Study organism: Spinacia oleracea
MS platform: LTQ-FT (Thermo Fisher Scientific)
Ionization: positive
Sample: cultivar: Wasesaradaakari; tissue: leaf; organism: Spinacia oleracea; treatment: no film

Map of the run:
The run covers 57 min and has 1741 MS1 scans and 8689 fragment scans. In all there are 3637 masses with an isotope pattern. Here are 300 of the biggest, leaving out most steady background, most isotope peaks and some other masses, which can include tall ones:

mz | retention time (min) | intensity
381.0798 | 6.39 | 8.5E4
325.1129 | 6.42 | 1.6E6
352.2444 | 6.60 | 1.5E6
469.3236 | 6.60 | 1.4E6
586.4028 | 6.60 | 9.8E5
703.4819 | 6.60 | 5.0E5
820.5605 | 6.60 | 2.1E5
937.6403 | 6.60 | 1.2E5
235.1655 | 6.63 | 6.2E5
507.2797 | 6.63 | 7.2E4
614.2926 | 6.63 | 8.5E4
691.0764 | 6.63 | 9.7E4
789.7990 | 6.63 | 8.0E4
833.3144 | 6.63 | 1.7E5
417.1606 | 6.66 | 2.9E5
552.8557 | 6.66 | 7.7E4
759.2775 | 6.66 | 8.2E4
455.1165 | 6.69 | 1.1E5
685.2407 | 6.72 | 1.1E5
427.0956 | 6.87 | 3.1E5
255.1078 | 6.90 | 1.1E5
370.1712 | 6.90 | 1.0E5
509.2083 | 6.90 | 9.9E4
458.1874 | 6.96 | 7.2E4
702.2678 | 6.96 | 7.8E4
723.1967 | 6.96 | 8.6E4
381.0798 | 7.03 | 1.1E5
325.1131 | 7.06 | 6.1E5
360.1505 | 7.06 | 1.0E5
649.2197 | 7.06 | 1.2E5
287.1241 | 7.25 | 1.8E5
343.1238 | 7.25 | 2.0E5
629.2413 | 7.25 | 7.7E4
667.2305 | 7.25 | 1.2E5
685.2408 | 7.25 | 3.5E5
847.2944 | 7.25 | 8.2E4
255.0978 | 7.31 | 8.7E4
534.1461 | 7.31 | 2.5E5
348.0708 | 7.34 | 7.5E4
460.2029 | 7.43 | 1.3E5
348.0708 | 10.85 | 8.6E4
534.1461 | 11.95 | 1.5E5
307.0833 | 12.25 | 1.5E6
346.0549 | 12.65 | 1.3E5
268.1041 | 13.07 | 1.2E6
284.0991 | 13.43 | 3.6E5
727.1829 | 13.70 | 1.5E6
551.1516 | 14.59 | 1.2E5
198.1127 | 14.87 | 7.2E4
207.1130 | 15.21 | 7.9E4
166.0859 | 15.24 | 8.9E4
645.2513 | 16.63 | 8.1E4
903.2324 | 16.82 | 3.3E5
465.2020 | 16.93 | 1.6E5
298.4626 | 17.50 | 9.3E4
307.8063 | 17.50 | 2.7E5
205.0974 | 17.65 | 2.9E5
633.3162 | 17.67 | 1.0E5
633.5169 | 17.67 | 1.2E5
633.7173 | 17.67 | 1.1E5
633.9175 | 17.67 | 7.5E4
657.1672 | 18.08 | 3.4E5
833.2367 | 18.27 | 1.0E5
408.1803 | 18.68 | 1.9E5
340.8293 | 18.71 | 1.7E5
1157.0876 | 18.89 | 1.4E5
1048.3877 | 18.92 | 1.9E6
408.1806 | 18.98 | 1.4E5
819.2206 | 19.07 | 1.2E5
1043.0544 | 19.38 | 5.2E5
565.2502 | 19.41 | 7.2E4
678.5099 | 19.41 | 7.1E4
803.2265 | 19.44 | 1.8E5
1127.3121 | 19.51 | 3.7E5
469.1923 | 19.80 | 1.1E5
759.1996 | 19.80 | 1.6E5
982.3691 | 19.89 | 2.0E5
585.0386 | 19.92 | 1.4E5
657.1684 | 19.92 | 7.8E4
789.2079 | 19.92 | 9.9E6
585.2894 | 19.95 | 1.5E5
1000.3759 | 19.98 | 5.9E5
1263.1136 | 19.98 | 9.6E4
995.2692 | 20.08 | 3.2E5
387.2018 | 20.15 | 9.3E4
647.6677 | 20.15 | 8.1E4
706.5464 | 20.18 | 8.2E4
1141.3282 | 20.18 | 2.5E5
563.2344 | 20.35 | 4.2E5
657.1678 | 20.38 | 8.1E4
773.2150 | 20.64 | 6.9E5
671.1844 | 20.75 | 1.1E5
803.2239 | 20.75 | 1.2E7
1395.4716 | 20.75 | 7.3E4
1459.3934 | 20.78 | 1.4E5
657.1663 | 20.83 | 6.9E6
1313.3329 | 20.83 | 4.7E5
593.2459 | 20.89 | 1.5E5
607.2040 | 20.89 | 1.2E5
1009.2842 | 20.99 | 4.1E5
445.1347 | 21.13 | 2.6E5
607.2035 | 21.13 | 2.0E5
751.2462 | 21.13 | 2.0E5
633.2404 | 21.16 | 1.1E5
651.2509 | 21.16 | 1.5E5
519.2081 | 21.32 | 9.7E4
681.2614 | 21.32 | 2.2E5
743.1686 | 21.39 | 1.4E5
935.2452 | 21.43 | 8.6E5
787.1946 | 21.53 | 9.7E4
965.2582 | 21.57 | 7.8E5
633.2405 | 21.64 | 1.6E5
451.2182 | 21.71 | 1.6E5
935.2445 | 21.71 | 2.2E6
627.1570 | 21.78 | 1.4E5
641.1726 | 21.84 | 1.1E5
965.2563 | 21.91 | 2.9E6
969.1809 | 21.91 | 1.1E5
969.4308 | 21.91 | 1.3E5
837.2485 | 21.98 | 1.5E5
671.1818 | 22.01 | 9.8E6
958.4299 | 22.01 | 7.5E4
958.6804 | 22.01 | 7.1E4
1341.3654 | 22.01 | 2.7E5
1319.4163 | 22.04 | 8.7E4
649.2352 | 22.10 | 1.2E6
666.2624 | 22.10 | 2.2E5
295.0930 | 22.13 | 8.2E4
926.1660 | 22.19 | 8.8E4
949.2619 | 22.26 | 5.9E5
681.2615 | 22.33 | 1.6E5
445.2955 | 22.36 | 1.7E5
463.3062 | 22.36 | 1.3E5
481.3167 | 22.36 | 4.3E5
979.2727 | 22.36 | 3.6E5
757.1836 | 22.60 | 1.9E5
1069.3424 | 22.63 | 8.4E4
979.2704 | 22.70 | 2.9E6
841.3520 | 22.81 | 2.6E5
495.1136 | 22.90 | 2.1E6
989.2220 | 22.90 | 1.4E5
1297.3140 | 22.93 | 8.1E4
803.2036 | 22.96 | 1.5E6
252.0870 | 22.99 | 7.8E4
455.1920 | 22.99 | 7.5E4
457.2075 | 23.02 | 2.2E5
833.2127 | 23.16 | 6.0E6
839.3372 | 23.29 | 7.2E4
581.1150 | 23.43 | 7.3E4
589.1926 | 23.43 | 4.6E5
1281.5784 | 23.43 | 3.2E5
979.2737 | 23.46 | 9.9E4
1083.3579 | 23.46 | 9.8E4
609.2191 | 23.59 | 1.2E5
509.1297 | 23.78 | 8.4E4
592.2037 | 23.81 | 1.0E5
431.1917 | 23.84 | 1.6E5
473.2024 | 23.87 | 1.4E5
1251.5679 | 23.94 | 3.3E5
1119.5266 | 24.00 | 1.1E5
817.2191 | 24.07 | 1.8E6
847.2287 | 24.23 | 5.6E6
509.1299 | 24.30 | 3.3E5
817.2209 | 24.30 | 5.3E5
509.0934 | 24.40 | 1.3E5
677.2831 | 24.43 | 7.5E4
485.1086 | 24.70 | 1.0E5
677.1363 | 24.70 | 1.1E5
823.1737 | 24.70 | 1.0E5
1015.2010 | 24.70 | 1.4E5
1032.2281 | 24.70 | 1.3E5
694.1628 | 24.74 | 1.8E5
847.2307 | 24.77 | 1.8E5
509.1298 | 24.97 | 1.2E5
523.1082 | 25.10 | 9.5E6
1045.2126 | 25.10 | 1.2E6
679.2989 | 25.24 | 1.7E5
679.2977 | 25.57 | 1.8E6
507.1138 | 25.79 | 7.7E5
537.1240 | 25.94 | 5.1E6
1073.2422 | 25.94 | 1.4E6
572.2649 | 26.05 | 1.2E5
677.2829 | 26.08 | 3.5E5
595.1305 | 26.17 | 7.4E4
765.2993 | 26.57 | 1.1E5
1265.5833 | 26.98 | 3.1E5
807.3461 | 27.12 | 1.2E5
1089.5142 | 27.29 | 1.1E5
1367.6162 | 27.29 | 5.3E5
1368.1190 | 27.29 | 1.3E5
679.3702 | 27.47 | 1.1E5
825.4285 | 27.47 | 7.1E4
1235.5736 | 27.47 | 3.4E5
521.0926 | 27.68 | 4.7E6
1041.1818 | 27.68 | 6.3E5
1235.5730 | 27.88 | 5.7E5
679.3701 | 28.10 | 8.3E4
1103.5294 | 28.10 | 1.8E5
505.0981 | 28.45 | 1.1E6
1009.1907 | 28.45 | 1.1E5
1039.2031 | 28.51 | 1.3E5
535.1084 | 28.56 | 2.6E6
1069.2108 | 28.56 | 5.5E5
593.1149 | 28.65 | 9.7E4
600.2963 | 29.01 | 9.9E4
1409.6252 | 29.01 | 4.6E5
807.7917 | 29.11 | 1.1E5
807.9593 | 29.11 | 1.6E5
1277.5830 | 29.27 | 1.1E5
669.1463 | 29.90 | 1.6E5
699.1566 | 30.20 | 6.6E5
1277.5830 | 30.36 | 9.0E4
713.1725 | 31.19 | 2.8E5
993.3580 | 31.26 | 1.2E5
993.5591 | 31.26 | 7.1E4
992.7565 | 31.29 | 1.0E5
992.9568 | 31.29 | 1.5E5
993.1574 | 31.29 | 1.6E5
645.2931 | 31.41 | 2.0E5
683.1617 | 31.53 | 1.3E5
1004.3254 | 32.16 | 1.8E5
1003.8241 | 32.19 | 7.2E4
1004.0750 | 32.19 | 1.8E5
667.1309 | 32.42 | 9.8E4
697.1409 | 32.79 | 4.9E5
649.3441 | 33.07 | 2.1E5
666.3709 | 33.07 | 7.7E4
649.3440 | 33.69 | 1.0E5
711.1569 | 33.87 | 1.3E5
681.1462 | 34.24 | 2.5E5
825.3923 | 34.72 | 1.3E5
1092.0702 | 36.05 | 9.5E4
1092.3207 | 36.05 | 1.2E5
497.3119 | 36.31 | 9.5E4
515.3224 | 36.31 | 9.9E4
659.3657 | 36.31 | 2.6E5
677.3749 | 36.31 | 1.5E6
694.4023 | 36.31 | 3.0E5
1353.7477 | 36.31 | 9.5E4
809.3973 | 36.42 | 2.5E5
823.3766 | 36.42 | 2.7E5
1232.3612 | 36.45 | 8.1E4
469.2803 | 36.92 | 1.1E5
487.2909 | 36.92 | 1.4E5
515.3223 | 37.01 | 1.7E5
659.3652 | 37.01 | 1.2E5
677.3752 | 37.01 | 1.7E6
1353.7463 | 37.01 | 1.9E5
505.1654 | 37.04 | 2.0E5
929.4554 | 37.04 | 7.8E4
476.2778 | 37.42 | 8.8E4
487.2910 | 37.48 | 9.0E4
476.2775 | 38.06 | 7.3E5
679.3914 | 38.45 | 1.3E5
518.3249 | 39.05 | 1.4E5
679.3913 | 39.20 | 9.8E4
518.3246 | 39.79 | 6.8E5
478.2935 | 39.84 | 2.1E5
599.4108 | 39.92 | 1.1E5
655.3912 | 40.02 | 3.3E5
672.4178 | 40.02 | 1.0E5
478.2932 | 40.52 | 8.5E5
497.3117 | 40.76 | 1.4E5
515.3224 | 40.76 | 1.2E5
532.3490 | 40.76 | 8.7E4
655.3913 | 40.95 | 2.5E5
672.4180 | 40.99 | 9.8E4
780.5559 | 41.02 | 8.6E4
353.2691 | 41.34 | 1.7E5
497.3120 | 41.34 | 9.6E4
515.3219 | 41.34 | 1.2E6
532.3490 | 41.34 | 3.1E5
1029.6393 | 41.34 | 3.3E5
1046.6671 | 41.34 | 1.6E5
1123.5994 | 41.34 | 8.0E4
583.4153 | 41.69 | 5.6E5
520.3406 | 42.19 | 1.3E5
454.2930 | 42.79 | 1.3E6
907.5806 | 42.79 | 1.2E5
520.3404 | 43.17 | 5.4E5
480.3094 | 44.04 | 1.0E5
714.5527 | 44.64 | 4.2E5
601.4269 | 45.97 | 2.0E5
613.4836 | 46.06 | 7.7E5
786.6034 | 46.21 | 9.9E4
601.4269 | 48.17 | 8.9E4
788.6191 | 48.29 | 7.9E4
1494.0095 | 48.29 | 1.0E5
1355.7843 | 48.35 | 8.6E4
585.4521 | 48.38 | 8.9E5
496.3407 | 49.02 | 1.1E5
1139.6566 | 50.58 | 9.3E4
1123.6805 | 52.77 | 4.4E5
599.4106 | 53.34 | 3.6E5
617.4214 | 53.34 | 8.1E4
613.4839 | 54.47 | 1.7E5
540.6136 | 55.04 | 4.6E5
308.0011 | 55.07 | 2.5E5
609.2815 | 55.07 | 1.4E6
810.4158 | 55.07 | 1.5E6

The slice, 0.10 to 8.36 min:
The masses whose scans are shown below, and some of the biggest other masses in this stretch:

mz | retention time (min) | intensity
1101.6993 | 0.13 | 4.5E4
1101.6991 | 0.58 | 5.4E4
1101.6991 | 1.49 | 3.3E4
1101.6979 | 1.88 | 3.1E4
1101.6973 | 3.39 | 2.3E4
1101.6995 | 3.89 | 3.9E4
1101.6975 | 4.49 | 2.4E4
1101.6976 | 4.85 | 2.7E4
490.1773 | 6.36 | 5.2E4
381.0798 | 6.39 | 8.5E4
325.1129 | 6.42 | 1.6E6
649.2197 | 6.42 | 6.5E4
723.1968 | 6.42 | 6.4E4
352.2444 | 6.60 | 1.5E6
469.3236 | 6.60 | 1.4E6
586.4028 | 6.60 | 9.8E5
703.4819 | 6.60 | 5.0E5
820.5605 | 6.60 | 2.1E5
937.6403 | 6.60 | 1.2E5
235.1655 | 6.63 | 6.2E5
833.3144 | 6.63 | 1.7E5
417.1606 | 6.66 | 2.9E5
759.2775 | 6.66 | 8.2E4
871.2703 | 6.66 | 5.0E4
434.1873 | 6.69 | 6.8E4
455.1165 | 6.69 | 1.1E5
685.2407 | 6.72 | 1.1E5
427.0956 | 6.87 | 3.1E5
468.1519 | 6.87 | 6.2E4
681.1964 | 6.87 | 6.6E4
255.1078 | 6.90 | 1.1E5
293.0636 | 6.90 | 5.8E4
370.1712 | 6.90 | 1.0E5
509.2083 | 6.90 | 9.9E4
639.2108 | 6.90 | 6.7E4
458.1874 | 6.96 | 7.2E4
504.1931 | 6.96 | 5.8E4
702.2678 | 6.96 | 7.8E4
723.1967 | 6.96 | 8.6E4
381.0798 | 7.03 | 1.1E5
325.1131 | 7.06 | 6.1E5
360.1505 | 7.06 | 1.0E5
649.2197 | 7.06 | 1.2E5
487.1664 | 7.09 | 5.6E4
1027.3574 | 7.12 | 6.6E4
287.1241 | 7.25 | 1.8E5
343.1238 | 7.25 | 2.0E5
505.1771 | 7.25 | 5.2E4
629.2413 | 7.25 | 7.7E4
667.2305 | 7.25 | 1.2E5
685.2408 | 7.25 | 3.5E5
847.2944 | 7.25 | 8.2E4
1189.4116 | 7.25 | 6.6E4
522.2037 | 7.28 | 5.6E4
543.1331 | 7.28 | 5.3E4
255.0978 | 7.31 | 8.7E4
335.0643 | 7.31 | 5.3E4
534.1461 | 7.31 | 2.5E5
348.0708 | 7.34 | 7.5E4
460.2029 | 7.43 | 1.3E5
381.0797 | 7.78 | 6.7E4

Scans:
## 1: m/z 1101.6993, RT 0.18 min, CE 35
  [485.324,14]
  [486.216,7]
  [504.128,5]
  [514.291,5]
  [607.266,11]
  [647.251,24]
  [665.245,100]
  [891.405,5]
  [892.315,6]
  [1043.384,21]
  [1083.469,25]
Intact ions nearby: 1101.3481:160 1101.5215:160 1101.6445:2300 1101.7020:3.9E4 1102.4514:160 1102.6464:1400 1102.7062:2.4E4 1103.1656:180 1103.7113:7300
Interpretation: [M+H]+ of C60H92N8O11; a weak lead is Aureobasidin A, CCC(C)C1NC(=O)C2CCCN2C(=O)C(Cc2ccccc2)N(C)C(=O)C(Cc2ccccc2)NC(=O)C(C(C)C)N(C)C(=O)C(C(C)CC)OC(=O)C(C(C)(C)O)N(C)C(=O)C(CC(C)C)NC(=O)C(C(C)C)N(C)C1=O or something close to it. Estimated probability 0.56.
Peaks: m/z 665.245 C33H37N4O11+

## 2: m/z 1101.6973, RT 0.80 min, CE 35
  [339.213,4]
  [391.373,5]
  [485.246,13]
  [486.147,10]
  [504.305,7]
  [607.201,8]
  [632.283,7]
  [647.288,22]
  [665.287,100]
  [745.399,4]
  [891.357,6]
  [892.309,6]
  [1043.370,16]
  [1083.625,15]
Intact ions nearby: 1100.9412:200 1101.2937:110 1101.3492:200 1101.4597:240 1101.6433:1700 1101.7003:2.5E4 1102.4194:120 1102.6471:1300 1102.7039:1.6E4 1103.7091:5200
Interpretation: [M+H]+ of C60H92N8O11; a weak lead is Aureobasidin A, CCC(C)C1NC(=O)C2CCCN2C(=O)C(Cc2ccccc2)N(C)C(=O)C(Cc2ccccc2)NC(=O)C(C(C)C)N(C)C(=O)C(C(C)CC)OC(=O)C(C(C)(C)O)N(C)C(=O)C(CC(C)C)NC(=O)C(C(C)C)N(C)C1=O or something close to it. Estimated probability 0.56.
Peaks: m/z 607.201 C30H31N4O10+; m/z 391.373 C19H47N6O2+

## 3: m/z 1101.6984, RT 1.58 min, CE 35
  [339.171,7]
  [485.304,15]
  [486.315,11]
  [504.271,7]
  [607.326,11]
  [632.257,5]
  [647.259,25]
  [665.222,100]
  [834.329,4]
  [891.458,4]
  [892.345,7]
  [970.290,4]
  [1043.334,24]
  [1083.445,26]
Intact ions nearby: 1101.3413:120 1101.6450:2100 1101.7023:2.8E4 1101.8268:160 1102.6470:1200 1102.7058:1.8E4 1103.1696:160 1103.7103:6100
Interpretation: [M+H]+ of C60H92N8O11; a weak lead is Aureobasidin A, CCC(C)C1NC(=O)C2CCCN2C(=O)C(Cc2ccccc2)N(C)C(=O)C(Cc2ccccc2)NC(=O)C(C(C)C)N(C)C(=O)C(C(C)CC)OC(=O)C(C(C)(C)O)N(C)C(=O)C(CC(C)C)NC(=O)C(C(C)C)N(C)C1=O or something close to it. Estimated probability 0.56.
Peaks: m/z 891.458 C45H63N8O11+; m/z 665.222 C31H33N6O11+

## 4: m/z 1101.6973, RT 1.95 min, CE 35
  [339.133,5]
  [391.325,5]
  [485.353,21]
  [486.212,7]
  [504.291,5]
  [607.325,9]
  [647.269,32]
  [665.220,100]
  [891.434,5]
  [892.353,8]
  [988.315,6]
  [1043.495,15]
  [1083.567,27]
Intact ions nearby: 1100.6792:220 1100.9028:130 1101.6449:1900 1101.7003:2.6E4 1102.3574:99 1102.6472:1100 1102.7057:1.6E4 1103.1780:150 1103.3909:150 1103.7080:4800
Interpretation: [M+H]+ of C60H92N8O11; a weak lead is Aureobasidin A, CCC(C)C1NC(=O)C2CCCN2C(=O)C(Cc2ccccc2)N(C)C(=O)C(Cc2ccccc2)NC(=O)C(C(C)C)N(C)C(=O)C(C(C)CC)OC(=O)C(C(C)(C)O)N(C)C(=O)C(CC(C)C)NC(=O)C(C(C)C)N(C)C1=O or something close to it. Estimated probability 0.56.
Peaks: m/z 665.220 C31H33N6O11+; m/z 391.325 C19H43N4O4+

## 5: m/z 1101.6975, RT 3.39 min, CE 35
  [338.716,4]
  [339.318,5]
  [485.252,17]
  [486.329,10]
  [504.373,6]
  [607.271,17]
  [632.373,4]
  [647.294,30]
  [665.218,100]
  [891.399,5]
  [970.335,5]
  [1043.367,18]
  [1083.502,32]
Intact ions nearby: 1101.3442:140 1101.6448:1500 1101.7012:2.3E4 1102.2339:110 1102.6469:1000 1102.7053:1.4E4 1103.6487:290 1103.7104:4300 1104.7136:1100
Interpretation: [M+H]+ of C60H92N8O11; a weak lead is Aureobasidin A, CCC(C)C1NC(=O)C2CCCN2C(=O)C(Cc2ccccc2)N(C)C(=O)C(Cc2ccccc2)NC(=O)C(C(C)C)N(C)C(=O)C(C(C)CC)OC(=O)C(C(C)(C)O)N(C)C(=O)C(CC(C)C)NC(=O)C(C(C)C)N(C)C1=O or something close to it. Estimated probability 0.56.
Peaks: m/z 665.218 C31H33N6O11+

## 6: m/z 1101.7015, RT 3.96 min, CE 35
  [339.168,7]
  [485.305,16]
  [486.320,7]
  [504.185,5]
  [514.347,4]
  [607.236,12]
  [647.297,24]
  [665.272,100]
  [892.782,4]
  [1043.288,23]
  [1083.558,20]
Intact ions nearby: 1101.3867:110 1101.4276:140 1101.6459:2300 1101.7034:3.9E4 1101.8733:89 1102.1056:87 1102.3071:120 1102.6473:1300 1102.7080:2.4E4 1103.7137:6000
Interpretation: [M+H]+ of C60H92N8O11; a weak lead is Aureobasidin A, CCC(C)C1NC(=O)C2CCCN2C(=O)C(Cc2ccccc2)N(C)C(=O)C(Cc2ccccc2)NC(=O)C(C(C)C)N(C)C(=O)C(C(C)CC)OC(=O)C(C(C)(C)O)N(C)C(=O)C(CC(C)C)NC(=O)C(C(C)C)N(C)C1=O or something close to it. Estimated probability 0.56.

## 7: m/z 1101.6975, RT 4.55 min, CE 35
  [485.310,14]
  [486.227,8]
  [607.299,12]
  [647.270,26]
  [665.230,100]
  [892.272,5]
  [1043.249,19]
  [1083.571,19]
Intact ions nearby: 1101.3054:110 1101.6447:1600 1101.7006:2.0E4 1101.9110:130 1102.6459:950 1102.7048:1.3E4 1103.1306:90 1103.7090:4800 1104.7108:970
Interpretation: [M+H]+ of C60H92N8O11; a weak lead is Aureobasidin A, CCC(C)C1NC(=O)C2CCCN2C(=O)C(Cc2ccccc2)N(C)C(=O)C(Cc2ccccc2)NC(=O)C(C(C)C)N(C)C(=O)C(C(C)CC)OC(=O)C(C(C)(C)O)N(C)C(=O)C(CC(C)C)NC(=O)C(C(C)C)N(C)C1=O or something close to it. Estimated probability 0.56.
Peaks: m/z 665.230 C30H33N8O10+

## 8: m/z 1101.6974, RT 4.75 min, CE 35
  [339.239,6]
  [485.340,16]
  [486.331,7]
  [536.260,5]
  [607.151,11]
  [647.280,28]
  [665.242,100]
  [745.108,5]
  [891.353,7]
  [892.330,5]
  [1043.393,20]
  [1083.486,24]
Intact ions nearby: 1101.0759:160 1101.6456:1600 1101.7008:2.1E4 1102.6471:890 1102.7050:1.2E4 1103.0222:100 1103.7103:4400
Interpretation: [M+H]+ of C60H92N8O11; a weak lead is Aureobasidin A, CCC(C)C1NC(=O)C2CCCN2C(=O)C(Cc2ccccc2)N(C)C(=O)C(Cc2ccccc2)NC(=O)C(C(C)C)N(C)C(=O)C(C(C)CC)OC(=O)C(C(C)(C)O)N(C)C(=O)C(CC(C)C)NC(=O)C(C(C)C)N(C)C1=O or something close to it. Estimated probability 0.52.
Peaks: m/z 665.242 C33H37N4O11+; m/z 607.151 C26H23N8O10+
Possible structures for C60H92N8O11 [M+H]+ (probability): 0.45 Aureobasidin A, CCC(C)C1NC(=O)C2CCCN2C(=O)C(Cc2ccccc2)N(C)C(=O)C(Cc2ccccc2)NC(=O)C(C(C)C)N(C)C(=O)C(C(C)CC)OC(=O)C(C(C)(C)O)N(C)C(=O)C(CC(C)C)NC(=O)C(C(C)C)N(C)C1=O; 0.55 not listed

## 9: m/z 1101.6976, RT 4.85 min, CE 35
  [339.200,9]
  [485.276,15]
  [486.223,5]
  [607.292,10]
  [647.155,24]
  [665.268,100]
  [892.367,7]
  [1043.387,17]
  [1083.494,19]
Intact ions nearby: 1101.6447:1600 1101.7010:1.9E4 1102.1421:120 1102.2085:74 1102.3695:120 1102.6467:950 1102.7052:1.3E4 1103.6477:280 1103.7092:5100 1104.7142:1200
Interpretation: [M+H]+ of C60H92N8O11; a weak lead is Aureobasidin A, CCC(C)C1NC(=O)C2CCCN2C(=O)C(Cc2ccccc2)N(C)C(=O)C(Cc2ccccc2)NC(=O)C(C(C)C)N(C)C(=O)C(C(C)CC)OC(=O)C(C(C)(C)O)N(C)C(=O)C(CC(C)C)NC(=O)C(C(C)C)N(C)C1=O or something close to it. Estimated probability 0.56.

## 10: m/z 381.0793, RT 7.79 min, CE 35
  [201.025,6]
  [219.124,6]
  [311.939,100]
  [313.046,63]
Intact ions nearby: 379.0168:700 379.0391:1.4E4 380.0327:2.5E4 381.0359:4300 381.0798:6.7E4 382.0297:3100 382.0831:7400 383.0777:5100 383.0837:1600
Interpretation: Reads as inorganic or metal-containing ion. A better scan would help confirm this. Estimated probability 0.78.

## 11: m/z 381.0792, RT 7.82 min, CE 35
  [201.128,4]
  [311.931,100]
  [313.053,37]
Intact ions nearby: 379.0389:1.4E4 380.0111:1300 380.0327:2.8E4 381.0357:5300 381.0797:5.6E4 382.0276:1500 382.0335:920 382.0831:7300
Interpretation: Reads as inorganic or metal-containing ion. A better scan would help confirm this. Estimated probability 0.78.

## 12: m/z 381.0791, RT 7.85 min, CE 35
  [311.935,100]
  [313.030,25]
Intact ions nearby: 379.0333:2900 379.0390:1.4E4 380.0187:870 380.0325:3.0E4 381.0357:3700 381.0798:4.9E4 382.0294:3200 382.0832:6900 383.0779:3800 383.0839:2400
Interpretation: Reads as inorganic or metal-containing ion. Estimated probability 0.65.

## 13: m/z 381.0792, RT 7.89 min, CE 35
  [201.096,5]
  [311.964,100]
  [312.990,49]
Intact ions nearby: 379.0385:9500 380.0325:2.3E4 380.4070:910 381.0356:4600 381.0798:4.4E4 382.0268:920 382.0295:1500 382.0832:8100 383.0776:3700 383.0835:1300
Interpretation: Reads as inorganic or metal-containing ion. A better scan would help confirm this. Estimated probability 0.78.

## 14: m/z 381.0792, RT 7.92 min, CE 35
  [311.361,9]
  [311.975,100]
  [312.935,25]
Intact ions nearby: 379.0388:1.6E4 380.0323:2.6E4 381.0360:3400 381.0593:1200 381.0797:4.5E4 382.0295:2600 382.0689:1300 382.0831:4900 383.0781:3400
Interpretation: Reads as inorganic or metal-containing ion. Estimated probability 0.65.

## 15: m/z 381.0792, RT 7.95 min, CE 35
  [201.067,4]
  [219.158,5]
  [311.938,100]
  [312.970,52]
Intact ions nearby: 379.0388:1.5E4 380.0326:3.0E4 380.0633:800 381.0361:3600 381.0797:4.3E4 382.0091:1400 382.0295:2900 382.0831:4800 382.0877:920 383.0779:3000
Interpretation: Reads as inorganic or metal-containing ion. Estimated probability 0.65.

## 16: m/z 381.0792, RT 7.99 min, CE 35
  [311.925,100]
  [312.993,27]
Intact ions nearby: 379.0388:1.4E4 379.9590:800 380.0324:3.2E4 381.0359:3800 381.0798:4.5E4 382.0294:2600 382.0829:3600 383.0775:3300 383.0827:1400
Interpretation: Reads as inorganic or metal-containing ion. A better scan would help confirm this. Estimated probability 0.78.

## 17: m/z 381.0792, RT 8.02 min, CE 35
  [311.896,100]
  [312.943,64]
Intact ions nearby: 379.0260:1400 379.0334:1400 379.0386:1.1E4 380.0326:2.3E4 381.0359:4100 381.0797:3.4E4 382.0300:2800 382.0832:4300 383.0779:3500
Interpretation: Reads as inorganic or metal-containing ion. A better scan would help confirm this. Estimated probability 0.78.

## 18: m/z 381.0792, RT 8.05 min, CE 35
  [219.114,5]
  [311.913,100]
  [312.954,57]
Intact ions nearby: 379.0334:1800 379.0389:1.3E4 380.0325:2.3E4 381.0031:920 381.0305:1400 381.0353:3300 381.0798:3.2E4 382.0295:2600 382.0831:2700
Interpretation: Reads as inorganic or metal-containing ion. Estimated probability 0.80.

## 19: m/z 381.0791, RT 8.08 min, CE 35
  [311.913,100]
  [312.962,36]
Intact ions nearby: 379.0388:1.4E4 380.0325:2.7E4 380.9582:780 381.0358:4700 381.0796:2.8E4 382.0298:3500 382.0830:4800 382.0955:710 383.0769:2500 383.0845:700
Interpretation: Reads as inorganic or metal-containing ion. Estimated probability 0.65.

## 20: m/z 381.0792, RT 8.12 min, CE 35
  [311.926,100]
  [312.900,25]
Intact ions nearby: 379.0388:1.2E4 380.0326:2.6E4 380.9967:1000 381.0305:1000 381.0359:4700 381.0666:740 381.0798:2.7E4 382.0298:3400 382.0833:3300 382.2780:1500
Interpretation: Reads as inorganic or metal-containing ion. Estimated probability 0.65.

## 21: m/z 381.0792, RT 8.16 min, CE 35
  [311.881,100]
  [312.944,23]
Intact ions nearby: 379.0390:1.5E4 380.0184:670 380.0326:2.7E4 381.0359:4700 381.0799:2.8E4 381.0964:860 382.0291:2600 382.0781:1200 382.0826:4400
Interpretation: Reads as inorganic or metal-containing ion. A better scan would help confirm this. Estimated probability 0.78.

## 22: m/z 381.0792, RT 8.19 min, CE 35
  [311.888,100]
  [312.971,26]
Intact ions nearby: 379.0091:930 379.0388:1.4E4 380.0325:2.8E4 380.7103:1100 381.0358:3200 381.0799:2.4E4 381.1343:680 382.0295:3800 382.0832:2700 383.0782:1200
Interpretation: Reads as inorganic or metal-containing ion. A better scan would help confirm this. Estimated probability 0.78.

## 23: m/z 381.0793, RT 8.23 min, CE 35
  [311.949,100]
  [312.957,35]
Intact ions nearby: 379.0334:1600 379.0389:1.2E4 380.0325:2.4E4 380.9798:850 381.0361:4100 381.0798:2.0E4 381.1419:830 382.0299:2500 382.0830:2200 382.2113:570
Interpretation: Reads as inorganic or metal-containing ion. A better scan would help confirm this. Estimated probability 0.78.

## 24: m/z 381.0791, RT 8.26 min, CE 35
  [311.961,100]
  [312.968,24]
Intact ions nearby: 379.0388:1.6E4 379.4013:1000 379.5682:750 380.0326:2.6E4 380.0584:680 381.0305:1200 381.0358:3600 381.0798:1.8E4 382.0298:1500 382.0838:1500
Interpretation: Reads as inorganic or metal-containing ion. A better scan would help confirm this. Estimated probability 0.78.

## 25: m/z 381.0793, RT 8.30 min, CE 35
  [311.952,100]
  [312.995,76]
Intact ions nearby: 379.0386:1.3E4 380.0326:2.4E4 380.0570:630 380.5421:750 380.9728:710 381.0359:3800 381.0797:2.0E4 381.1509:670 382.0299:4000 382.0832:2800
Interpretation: Reads as inorganic or metal-containing ion. A better scan would help confirm this. Estimated probability 0.78.

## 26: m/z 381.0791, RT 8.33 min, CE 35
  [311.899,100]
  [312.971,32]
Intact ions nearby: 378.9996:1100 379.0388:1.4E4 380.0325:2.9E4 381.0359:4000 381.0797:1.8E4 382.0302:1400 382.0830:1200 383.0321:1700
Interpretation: Reads as inorganic or metal-containing ion. Estimated probability 0.65.

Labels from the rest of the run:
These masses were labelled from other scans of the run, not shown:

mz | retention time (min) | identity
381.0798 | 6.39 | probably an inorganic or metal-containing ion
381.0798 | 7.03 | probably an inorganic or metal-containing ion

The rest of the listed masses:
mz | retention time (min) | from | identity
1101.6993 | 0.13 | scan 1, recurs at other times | tentatively Aureobasidin A or an isomer, C60H92N8O11 [M+H]+ (perhaps background, or a peak's tail)
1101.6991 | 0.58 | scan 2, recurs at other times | tentatively Aureobasidin A or an isomer, C60H92N8O11 [M+H]+ (perhaps background, or a peak's tail)
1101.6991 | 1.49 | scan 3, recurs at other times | tentatively Aureobasidin A or an isomer, C60H92N8O11 [M+H]+ (perhaps background, or a peak's tail)
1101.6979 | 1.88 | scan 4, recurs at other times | tentatively Aureobasidin A or an isomer, C60H92N8O11 [M+H]+ (perhaps background, or a peak's tail)
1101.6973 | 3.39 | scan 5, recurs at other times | tentatively Aureobasidin A or an isomer, C60H92N8O11 [M+H]+ (perhaps background, or a peak's tail)
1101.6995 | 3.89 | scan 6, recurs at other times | tentatively Aureobasidin A or an isomer, C60H92N8O11 [M+H]+ (perhaps background, or a peak's tail)
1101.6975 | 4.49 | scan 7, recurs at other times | tentatively Aureobasidin A or an isomer, C60H92N8O11 [M+H]+ (perhaps background, or a peak's tail)
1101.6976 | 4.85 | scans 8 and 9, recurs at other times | tentatively Aureobasidin A or an isomer, C60H92N8O11 [M+H]+ (perhaps background, or a peak's tail)
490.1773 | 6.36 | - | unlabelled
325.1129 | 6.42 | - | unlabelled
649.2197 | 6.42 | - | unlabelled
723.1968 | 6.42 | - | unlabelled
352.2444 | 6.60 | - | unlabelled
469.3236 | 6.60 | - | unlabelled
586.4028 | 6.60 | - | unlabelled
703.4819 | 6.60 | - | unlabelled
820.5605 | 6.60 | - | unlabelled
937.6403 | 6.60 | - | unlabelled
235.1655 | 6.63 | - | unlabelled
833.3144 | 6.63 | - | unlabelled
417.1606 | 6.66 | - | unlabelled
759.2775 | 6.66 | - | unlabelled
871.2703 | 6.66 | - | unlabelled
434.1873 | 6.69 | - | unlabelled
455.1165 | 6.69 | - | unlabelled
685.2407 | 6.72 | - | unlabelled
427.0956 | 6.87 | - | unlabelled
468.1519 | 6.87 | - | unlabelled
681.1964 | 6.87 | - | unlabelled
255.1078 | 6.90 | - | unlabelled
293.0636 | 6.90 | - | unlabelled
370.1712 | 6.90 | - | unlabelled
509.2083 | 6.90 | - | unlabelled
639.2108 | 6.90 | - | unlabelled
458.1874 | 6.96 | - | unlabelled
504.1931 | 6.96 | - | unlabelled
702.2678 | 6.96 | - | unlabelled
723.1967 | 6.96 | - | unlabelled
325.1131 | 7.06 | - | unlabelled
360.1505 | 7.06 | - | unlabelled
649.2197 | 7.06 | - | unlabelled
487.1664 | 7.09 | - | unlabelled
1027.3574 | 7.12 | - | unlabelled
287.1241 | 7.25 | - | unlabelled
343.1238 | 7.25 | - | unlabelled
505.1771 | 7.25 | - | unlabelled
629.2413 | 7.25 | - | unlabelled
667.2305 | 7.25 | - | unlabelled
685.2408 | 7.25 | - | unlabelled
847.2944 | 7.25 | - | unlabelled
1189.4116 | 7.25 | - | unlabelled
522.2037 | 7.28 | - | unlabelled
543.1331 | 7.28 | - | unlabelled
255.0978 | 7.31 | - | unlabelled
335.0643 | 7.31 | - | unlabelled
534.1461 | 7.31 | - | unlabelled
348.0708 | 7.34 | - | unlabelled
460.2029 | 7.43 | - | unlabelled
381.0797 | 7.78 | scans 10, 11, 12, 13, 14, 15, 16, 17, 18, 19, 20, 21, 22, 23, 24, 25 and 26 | probably an inorganic or metal-containing ion